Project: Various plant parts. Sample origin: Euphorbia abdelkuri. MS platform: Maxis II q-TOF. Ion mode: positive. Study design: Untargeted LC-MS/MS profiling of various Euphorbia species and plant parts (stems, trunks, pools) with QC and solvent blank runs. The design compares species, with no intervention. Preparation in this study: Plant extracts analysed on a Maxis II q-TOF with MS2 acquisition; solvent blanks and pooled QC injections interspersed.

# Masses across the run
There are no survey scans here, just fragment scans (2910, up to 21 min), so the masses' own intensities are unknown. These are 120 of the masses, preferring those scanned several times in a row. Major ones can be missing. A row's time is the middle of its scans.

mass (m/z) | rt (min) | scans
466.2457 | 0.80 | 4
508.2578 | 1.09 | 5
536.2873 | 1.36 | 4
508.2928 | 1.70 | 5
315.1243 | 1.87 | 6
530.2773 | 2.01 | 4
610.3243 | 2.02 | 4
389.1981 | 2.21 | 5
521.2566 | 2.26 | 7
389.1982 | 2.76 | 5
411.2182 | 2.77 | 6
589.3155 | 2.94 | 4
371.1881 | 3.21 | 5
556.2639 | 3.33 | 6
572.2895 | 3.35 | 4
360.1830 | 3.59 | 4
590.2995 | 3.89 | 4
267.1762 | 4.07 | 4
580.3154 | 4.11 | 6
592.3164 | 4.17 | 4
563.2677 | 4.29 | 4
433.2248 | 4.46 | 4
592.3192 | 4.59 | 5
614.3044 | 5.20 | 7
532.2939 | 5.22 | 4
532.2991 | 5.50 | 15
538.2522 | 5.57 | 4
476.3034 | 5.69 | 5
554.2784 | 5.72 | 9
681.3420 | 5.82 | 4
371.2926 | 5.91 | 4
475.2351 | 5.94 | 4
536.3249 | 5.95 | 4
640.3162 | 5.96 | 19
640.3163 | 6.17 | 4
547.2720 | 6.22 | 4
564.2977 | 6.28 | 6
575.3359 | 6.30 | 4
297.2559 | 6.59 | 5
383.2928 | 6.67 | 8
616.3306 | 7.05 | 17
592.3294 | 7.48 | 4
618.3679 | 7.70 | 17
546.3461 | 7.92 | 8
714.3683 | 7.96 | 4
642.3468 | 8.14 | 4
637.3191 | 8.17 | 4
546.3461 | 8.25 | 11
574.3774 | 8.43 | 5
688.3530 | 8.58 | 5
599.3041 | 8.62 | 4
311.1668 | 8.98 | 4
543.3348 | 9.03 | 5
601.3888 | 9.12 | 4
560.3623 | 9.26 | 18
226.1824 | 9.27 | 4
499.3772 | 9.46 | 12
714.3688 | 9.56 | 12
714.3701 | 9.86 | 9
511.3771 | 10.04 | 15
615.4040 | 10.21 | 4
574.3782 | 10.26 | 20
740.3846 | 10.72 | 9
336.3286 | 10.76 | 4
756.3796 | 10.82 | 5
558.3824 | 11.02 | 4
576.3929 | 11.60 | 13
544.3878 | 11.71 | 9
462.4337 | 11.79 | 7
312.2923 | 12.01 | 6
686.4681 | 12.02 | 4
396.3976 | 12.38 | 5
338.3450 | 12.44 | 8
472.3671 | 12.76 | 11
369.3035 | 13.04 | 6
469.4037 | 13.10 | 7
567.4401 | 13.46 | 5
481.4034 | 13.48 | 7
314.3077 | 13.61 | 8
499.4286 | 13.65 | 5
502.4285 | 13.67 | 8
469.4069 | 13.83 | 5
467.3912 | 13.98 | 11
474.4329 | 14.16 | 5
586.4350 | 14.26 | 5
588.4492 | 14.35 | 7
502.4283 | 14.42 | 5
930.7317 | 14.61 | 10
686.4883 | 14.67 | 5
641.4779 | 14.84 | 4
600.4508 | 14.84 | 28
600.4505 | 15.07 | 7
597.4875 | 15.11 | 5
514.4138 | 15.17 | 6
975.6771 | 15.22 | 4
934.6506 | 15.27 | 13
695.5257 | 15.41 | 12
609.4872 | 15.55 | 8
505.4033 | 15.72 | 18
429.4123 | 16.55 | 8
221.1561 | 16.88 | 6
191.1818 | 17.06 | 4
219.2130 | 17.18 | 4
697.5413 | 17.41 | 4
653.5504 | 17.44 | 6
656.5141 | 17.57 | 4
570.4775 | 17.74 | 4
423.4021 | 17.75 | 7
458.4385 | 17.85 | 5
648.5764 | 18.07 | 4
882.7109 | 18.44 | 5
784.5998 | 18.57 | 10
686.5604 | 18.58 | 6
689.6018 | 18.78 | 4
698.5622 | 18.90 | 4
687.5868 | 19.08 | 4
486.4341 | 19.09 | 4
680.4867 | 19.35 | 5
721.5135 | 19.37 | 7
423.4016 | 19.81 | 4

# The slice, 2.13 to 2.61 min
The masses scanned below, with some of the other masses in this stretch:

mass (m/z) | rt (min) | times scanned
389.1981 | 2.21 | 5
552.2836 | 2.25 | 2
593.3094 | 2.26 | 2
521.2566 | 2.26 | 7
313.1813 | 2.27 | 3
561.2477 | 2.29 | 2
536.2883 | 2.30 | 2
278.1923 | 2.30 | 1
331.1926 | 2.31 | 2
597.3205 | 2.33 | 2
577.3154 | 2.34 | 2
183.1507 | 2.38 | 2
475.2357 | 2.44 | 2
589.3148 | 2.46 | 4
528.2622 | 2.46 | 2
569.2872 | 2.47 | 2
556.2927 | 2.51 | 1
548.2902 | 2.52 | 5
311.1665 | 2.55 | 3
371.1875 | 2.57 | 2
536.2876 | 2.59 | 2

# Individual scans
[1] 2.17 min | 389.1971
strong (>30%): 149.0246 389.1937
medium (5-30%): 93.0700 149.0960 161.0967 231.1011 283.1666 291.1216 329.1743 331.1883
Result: Composition C22H29O6+; not identified further.
Fragment ions:
  93.0700 C7H9+
  149.0246 C8H5O3+
  149.0960 C10H13O+
  161.0967 C11H13O+
  231.1011 C14H15O3+
  283.1666 C19H23O2+
  291.1216 C16H19O5+
  329.1743 C20H25O4+
  331.1883 C20H27O4+
  389.1937 precursor

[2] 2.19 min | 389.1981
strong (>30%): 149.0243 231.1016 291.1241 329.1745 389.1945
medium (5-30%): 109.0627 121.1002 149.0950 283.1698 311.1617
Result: Ion C22H29O6+, likely [M+H]+ of C22H28O6; structure open. A better scan would help confirm this.
Fragment ions:
  109.0627 C7H9O+
  121.1002 C9H13+
  149.0243 C8H5O3+
  149.0950 C10H13O+
  231.1016 C14H15O3+
  283.1698 C19H23O2+
  291.1241 C16H19O5+
  311.1617 C20H23O3+
  329.1745 C20H25O4+
  389.1945 precursor

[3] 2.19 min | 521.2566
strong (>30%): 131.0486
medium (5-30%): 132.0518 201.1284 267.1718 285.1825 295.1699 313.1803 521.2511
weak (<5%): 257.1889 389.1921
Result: Tentative composition C31H37O7+. A better scan would help confirm this.
Fragment ions:
  131.0486 C9H7O+
  201.1284 C14H17O+
  257.1889 C18H25O+
  267.1718 C19H23O+
  285.1825 C19H25O2+
  313.1803 C20H25O3+
  521.2511 precursor

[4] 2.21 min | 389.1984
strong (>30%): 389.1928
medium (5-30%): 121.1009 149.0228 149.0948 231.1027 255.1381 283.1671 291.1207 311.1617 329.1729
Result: Ion C22H29O6+, likely [M+H]+ of C22H28O6; structure open.
Fragment ions:
  121.1009 C9H13+
  149.0228 C8H5O3+
  149.0948 C10H13O+
  231.1027 C14H15O3+
  255.1381 C17H19O2+
  283.1671 C19H23O2+
  291.1207 C16H19O5+
  311.1617 C20H23O3+
  329.1729 C20H25O4+
  389.1928 precursor

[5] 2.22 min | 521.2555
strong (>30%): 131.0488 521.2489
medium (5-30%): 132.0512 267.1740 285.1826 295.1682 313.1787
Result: Tentative composition C31H37O7+. A better scan would help confirm this.
Fragment ions:
  131.0488 C9H7O+
  267.1740 C19H23O+
  285.1826 C19H25O2+
  313.1787 C20H25O3+
  521.2489 precursor

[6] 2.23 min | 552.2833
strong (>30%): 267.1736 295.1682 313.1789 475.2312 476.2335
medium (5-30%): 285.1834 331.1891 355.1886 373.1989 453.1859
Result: Ion C28H42NO10+, likely [M+NH4]+ of C28H38O10; structure open.
Fragment ions:
  267.1736 C19H23O+
  285.1834 C19H25O2+
  313.1789 C20H25O3+
  331.1891 C20H27O4+
  355.1886 C22H27O4+
  373.1989 C22H29O5+
  453.1859 C26H29O7+
  475.2312 C26H35O8+
Ranked candidates for C28H38O10 [M+NH4]+:
  C=C1C(OC(C)=O)CC(=O)C(C)(C)C=CC(C)C(=O)C2(OC(C)=O)CC(C)C(OC(C)=O)C2C1OC(C)=O (0.18)
  CC(=O)OC1C(=O)C(C)=CC23OC2(CC(C)C3OC(C)=O)C(OC(C)=O)C(C)C(OC(C)=O)C2C1C2(C)C (0.07)
  CC(=O)OC1C(C)=CC23OC2(CC(C)C3=O)C(OC(C)=O)C(C)C(OC(C)=O)C2C(C1OC(C)=O)C2(C)C (0.05)
  CC(=O)OC1C(C)=CC23OC2(CC(C)C3OC(C)=O)C(=O)C(C)C(OC(C)=O)C2C(C1OC(C)=O)C2(C)C (0.04)
  not listed (0.66)

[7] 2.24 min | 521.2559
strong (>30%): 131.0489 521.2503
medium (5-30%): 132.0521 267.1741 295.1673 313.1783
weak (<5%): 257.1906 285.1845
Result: Tentative composition C31H37O7+. A better scan would help confirm this.
Fragment ions:
  131.0489 C9H7O+
  257.1906 C18H25O+
  267.1741 C19H23O+
  285.1845 C19H25O2+
  313.1783 C20H25O3+
  521.2503 precursor

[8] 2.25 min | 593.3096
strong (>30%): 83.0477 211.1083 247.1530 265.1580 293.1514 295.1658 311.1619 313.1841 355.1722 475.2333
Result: Tentative composition C30H45N2O10+. This ion alone may not settle the call.
Fragment ions:
  83.0477 C5H7O+
  211.1083 C10H15N2O3+
  247.1530 C12H23O5+
  265.1580 C19H21O+
  313.1841 C13H29O8+

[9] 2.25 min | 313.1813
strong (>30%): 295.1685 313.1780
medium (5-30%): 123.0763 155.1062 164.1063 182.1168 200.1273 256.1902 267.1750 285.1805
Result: Tentative composition C20H25O3+.

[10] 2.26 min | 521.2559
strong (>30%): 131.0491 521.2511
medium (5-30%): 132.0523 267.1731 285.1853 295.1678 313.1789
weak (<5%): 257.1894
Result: Tentative composition C31H37O7+. A better scan would help confirm this.
Fragment ions:
  131.0491 C9H7O+
  257.1894 C18H25O+
  267.1731 C19H23O+
  285.1853 C19H25O2+
  313.1789 C20H25O3+
  521.2511 precursor

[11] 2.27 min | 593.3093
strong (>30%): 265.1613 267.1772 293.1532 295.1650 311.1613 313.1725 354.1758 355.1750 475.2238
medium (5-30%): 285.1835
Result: Tentative composition C30H45N2O10+. This ion alone may not settle the call.
Fragment ions:
  267.1772 C12H27O6+
  293.1532 C20H21O2+
  354.1758 C14H28NO9+
  355.1750 C18H27O7+

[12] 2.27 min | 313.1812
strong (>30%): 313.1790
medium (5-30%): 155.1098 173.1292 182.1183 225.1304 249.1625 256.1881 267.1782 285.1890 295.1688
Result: Tentative composition C20H25O3+.

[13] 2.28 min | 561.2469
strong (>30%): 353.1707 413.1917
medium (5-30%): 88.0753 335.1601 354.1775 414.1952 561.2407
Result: Tentative composition C31H38NaO8+.

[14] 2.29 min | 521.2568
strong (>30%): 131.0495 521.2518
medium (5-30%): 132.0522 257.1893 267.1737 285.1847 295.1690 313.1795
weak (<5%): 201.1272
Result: Tentative composition C31H37O7+. A better scan would help confirm this.
Fragment ions:
  131.0495 C9H7O+
  201.1272 C14H17O+
  257.1893 C18H25O+
  267.1737 C19H23O+
  285.1847 C19H25O2+
  313.1795 C20H25O3+
  521.2518 precursor

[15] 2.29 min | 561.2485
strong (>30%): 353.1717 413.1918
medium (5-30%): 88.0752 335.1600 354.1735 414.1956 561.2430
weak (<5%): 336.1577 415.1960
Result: Tentative composition C31H38NaO8+.

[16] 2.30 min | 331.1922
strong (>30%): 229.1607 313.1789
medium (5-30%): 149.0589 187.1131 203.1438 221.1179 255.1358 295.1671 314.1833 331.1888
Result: Tentative composition C20H27O4+.
Fragment ions:
  149.0589 C9H9O2+
  187.1131 C13H15O+
  203.1438 C14H19O+
  221.1179 C13H17O3+
  229.1607 C16H21O+
  255.1358 C17H19O2+
  313.1789 C20H25O3+
  331.1888 precursor

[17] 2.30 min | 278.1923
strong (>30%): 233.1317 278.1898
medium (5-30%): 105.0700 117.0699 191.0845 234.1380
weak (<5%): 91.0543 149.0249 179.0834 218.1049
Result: Tentative composition C20H24N+. A better scan would help confirm this.
Fragment ions:
  91.0543 C7H7+
  105.0700 C8H9+
  117.0699 C9H9+
  179.0834 C14H11+
  191.0845 C15H11+
  233.1317 C18H17+
  278.1898 precursor

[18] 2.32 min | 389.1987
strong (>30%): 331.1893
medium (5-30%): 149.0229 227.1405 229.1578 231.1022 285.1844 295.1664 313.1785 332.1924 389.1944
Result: Tentative composition C22H29O6+. A better scan would help confirm this.
Fragment ions:
  149.0229 C8H5O3+
  227.1405 C16H19O+
  229.1578 C16H21O+
  231.1022 C14H15O3+
  285.1844 C19H25O2+
  313.1785 C20H25O3+
  331.1893 C20H27O4+
  389.1944 precursor

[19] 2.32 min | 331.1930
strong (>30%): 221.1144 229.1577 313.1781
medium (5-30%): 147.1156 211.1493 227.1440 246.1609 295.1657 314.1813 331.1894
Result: Tentative composition C20H27O4+.
Fragment ions:
  147.1156 C11H15+
  211.1493 C16H19+
  221.1144 C13H17O3+
  227.1440 C16H19O+
  229.1577 C16H21O+
  313.1781 C20H25O3+
  331.1894 precursor

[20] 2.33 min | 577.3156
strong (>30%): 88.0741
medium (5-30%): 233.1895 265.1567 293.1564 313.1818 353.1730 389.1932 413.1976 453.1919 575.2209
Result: Tentative composition C30H45N2O9+. This ion alone may not settle the call.
Fragment ions:
  88.0741 C4H10NO+
  233.1895 C16H25O+

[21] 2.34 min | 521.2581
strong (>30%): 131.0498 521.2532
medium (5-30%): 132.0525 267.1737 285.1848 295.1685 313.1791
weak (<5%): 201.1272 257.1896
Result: Tentative composition C31H37O7+. A better scan would help confirm this.
Fragment ions:
  131.0498 C9H7O+
  201.1272 C14H17O+
  257.1896 C18H25O+
  267.1737 C19H23O+
  285.1848 C19H25O2+
  313.1791 C20H25O3+
  521.2532 precursor

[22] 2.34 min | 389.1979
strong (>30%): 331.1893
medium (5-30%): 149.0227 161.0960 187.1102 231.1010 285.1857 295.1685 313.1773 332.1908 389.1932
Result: Tentative composition C22H29O6+. A better scan would help confirm this.
Fragment ions:
  149.0227 C8H5O3+
  161.0960 C11H13O+
  187.1102 C13H15O+
  231.1010 C14H15O3+
  285.1857 C19H25O2+
  313.1773 C20H25O3+
  331.1893 C20H27O4+
  389.1932 precursor

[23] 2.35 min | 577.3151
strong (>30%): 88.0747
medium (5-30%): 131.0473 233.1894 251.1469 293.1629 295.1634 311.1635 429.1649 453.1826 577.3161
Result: Tentative composition C30H45N2O9+. This ion alone may not settle the call.
Fragment ions:
  88.0747 C4H10NO+
  131.0473 C9H7O+
  233.1894 C16H25O+
  251.1469 C11H23O6+
  293.1629 C19H21N2O+
  311.1635 C20H23O3+
  453.1826 C21H29N2O9+
  577.3161 precursor

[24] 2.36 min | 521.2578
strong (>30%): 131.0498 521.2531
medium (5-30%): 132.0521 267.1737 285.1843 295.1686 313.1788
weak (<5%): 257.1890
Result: Tentative composition C31H37O7+. A better scan would help confirm this.
Fragment ions:
  131.0498 C9H7O+
  257.1890 C18H25O+
  267.1737 C19H23O+
  285.1843 C19H25O2+
  313.1788 C20H25O3+
  521.2531 precursor

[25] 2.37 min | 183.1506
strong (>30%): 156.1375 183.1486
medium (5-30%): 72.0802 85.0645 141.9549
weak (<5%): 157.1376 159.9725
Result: Ion C10H19N2O+, likely [M+H]+ of C10H18N2O; structure open. A better scan would help confirm this.
Fragment ions:
  72.0802 C4H10N+
  85.0645 C5H9O+
  156.1375 C9H18NO+
  183.1486 precursor
Ranked candidates:
  N-(1-cyano-2-methylpropyl)-3-methylbutanamide, CC(C)CC(=O)NC(C#N)C(C)C as [M+H]+ (0.07)
  Valrocemide, CCCC(CCC)C(=O)NCC(N)=O as [M+H-H2O]+ (0.04)
  N-(1-cyano-2-methylpropyl)-2,2-dimethylpropanamide, CC(C)C(C#N)NC(=O)C(C)(C)C as [M+H]+ (0.03)
  not listed (0.86)

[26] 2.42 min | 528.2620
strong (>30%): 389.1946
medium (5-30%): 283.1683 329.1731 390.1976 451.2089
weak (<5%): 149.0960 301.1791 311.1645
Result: Ion C29H38NO8+, likely [M+NH4]+ of C29H34O8; structure open.
Fragment ions:
  149.0960 C10H13O+
  283.1683 C19H23O2+
  301.1791 C19H25O3+
  311.1645 C20H23O3+
  329.1731 C20H25O4+
  389.1946 C22H29O6+
  451.2089 C27H31O6+

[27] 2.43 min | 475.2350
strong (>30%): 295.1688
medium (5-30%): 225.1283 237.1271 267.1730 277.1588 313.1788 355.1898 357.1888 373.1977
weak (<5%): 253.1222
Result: Tentative composition C26H35O8+. A better scan would help confirm this.
Fragment ions:
  225.1283 C16H17O+
  237.1271 C17H17O+
  253.1222 C17H17O2+
  267.1730 C19H23O+
  277.1588 C20H21O+
  313.1788 C20H25O3+
  355.1898 C22H27O4+
  357.1888 C18H29O7+
  373.1977 C22H29O5+

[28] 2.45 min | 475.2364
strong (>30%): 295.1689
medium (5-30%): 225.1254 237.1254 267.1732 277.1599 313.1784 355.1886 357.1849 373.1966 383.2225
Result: Tentative composition C26H35O8+. A better scan would help confirm this.
Fragment ions:
  225.1254 C16H17O+
  237.1254 C17H17O+
  267.1732 C19H23O+
  277.1599 C20H21O+
  313.1784 C20H25O3+
  355.1886 C22H27O4+
  357.1849 C25H25O2+
  373.1966 C22H29O5+
  383.2225 C24H31O4+

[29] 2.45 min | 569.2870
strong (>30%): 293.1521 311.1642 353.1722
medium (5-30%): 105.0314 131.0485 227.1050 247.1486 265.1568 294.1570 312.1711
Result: Composition C31H41N2O8+; not identified further. This ion alone may not settle the call.
Fragment ions:
  105.0314 C7H5O+
  131.0485 C9H7O+
  227.1050 C15H15O2+
  247.1486 C19H19+
  311.1642 C20H23O3+

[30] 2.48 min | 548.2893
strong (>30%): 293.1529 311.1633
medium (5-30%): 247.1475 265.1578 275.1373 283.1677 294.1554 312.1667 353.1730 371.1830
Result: Ion C29H42NO9+, likely [M+NH4]+ of C29H38O9; structure open. A better scan would help confirm this.
Fragment ions:
  247.1475 C19H19+
  265.1578 C19H21O+
  283.1677 C19H23O2+
  293.1529 C20H21O2+
  311.1633 C20H23O3+
  353.1730 C22H25O4+
  371.1830 C22H27O5+

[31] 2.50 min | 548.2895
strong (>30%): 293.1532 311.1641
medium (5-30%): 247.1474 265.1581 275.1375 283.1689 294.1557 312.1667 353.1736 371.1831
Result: Ion C29H42NO9+, likely [M+NH4]+ of C29H38O9; structure open. A better scan would help confirm this.
Fragment ions:
  247.1474 C19H19+
  265.1581 C19H21O+
  283.1689 C19H23O2+
  293.1532 C20H21O2+
  311.1641 C20H23O3+
  353.1736 C22H25O4+
  371.1831 C22H27O5+

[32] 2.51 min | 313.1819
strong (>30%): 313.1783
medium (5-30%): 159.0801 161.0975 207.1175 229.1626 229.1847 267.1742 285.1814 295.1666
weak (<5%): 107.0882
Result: Tentative composition C20H25O3+.
Fragment ions:
  159.0801 C11H11O+
  161.0975 C11H13O+
  207.1175 C16H15+
  267.1742 C19H23O+
  285.1814 C19H25O2+
  313.1783 precursor

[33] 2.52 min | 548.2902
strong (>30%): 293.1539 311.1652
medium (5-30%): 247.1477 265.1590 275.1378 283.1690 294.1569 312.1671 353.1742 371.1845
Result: Ion C29H42NO9+, likely [M+NH4]+ of C29H38O9; structure open. A better scan would help confirm this.
Fragment ions:
  247.1477 C19H19+
  265.1590 C19H21O+
  283.1690 C19H23O2+
  293.1539 C20H21O2+
  311.1652 C20H23O3+
  353.1742 C22H25O4+
  371.1845 C22H27O5+

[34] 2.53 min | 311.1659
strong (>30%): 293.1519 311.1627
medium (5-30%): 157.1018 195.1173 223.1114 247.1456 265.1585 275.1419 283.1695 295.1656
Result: Tentative composition C20H23O3+.
Fragment ions:
  157.1018 C12H13+
  195.1173 C15H15+
  223.1114 C16H15O+
  247.1456 C19H19+
  265.1585 C19H21O+
  275.1419 C20H19O+
  283.1695 C19H23O2+
  293.1519 C20H21O2+
  311.1627 precursor

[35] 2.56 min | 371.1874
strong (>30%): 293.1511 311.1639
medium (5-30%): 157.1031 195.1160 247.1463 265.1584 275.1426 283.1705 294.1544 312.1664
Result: Composition C22H27O5+; not identified further.
Fragment ions:
  195.1160 C15H15+
  247.1463 C19H19+
  265.1584 C19H21O+
  275.1426 C20H19O+
  283.1705 C19H23O2+
  293.1511 C20H21O2+
  311.1639 C20H23O3+

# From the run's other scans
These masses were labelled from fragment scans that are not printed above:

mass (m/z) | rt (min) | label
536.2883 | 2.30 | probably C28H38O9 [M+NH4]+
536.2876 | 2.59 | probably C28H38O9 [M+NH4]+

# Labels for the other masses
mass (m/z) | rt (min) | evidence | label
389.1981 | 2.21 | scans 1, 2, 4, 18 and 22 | probably C22H28O6 [M+H]+
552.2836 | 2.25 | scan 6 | probably C28H38O10 [M+NH4]+
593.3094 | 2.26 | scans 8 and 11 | tentatively C30H45N2O10+
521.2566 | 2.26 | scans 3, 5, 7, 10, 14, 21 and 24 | tentatively C31H37O7+
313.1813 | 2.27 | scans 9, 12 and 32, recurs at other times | tentatively C20H25O3+ (perhaps background, or a peak's tail)
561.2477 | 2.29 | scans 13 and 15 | tentatively C31H38NaO8+
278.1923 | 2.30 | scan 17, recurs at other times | tentatively C20H24N+ (perhaps background, or a peak's tail)
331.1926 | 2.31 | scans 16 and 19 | tentatively C20H27O4+
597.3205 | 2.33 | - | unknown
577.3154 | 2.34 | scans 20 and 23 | tentatively C30H45N2O9+
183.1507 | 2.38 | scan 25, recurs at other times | probably C10H18N2O [M+H]+ (perhaps background, or a peak's tail)
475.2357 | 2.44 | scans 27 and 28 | tentatively C26H35O8+
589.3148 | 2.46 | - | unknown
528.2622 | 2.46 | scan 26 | probably C29H34O8 [M+NH4]+
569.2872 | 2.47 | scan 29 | probably C31H41N2O8+
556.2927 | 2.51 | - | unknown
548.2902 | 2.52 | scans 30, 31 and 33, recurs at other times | probably C29H38O9 [M+NH4]+ (perhaps background, or a peak's tail)
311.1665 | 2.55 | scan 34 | tentatively C20H23O3+
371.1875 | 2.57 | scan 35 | C22H27O5+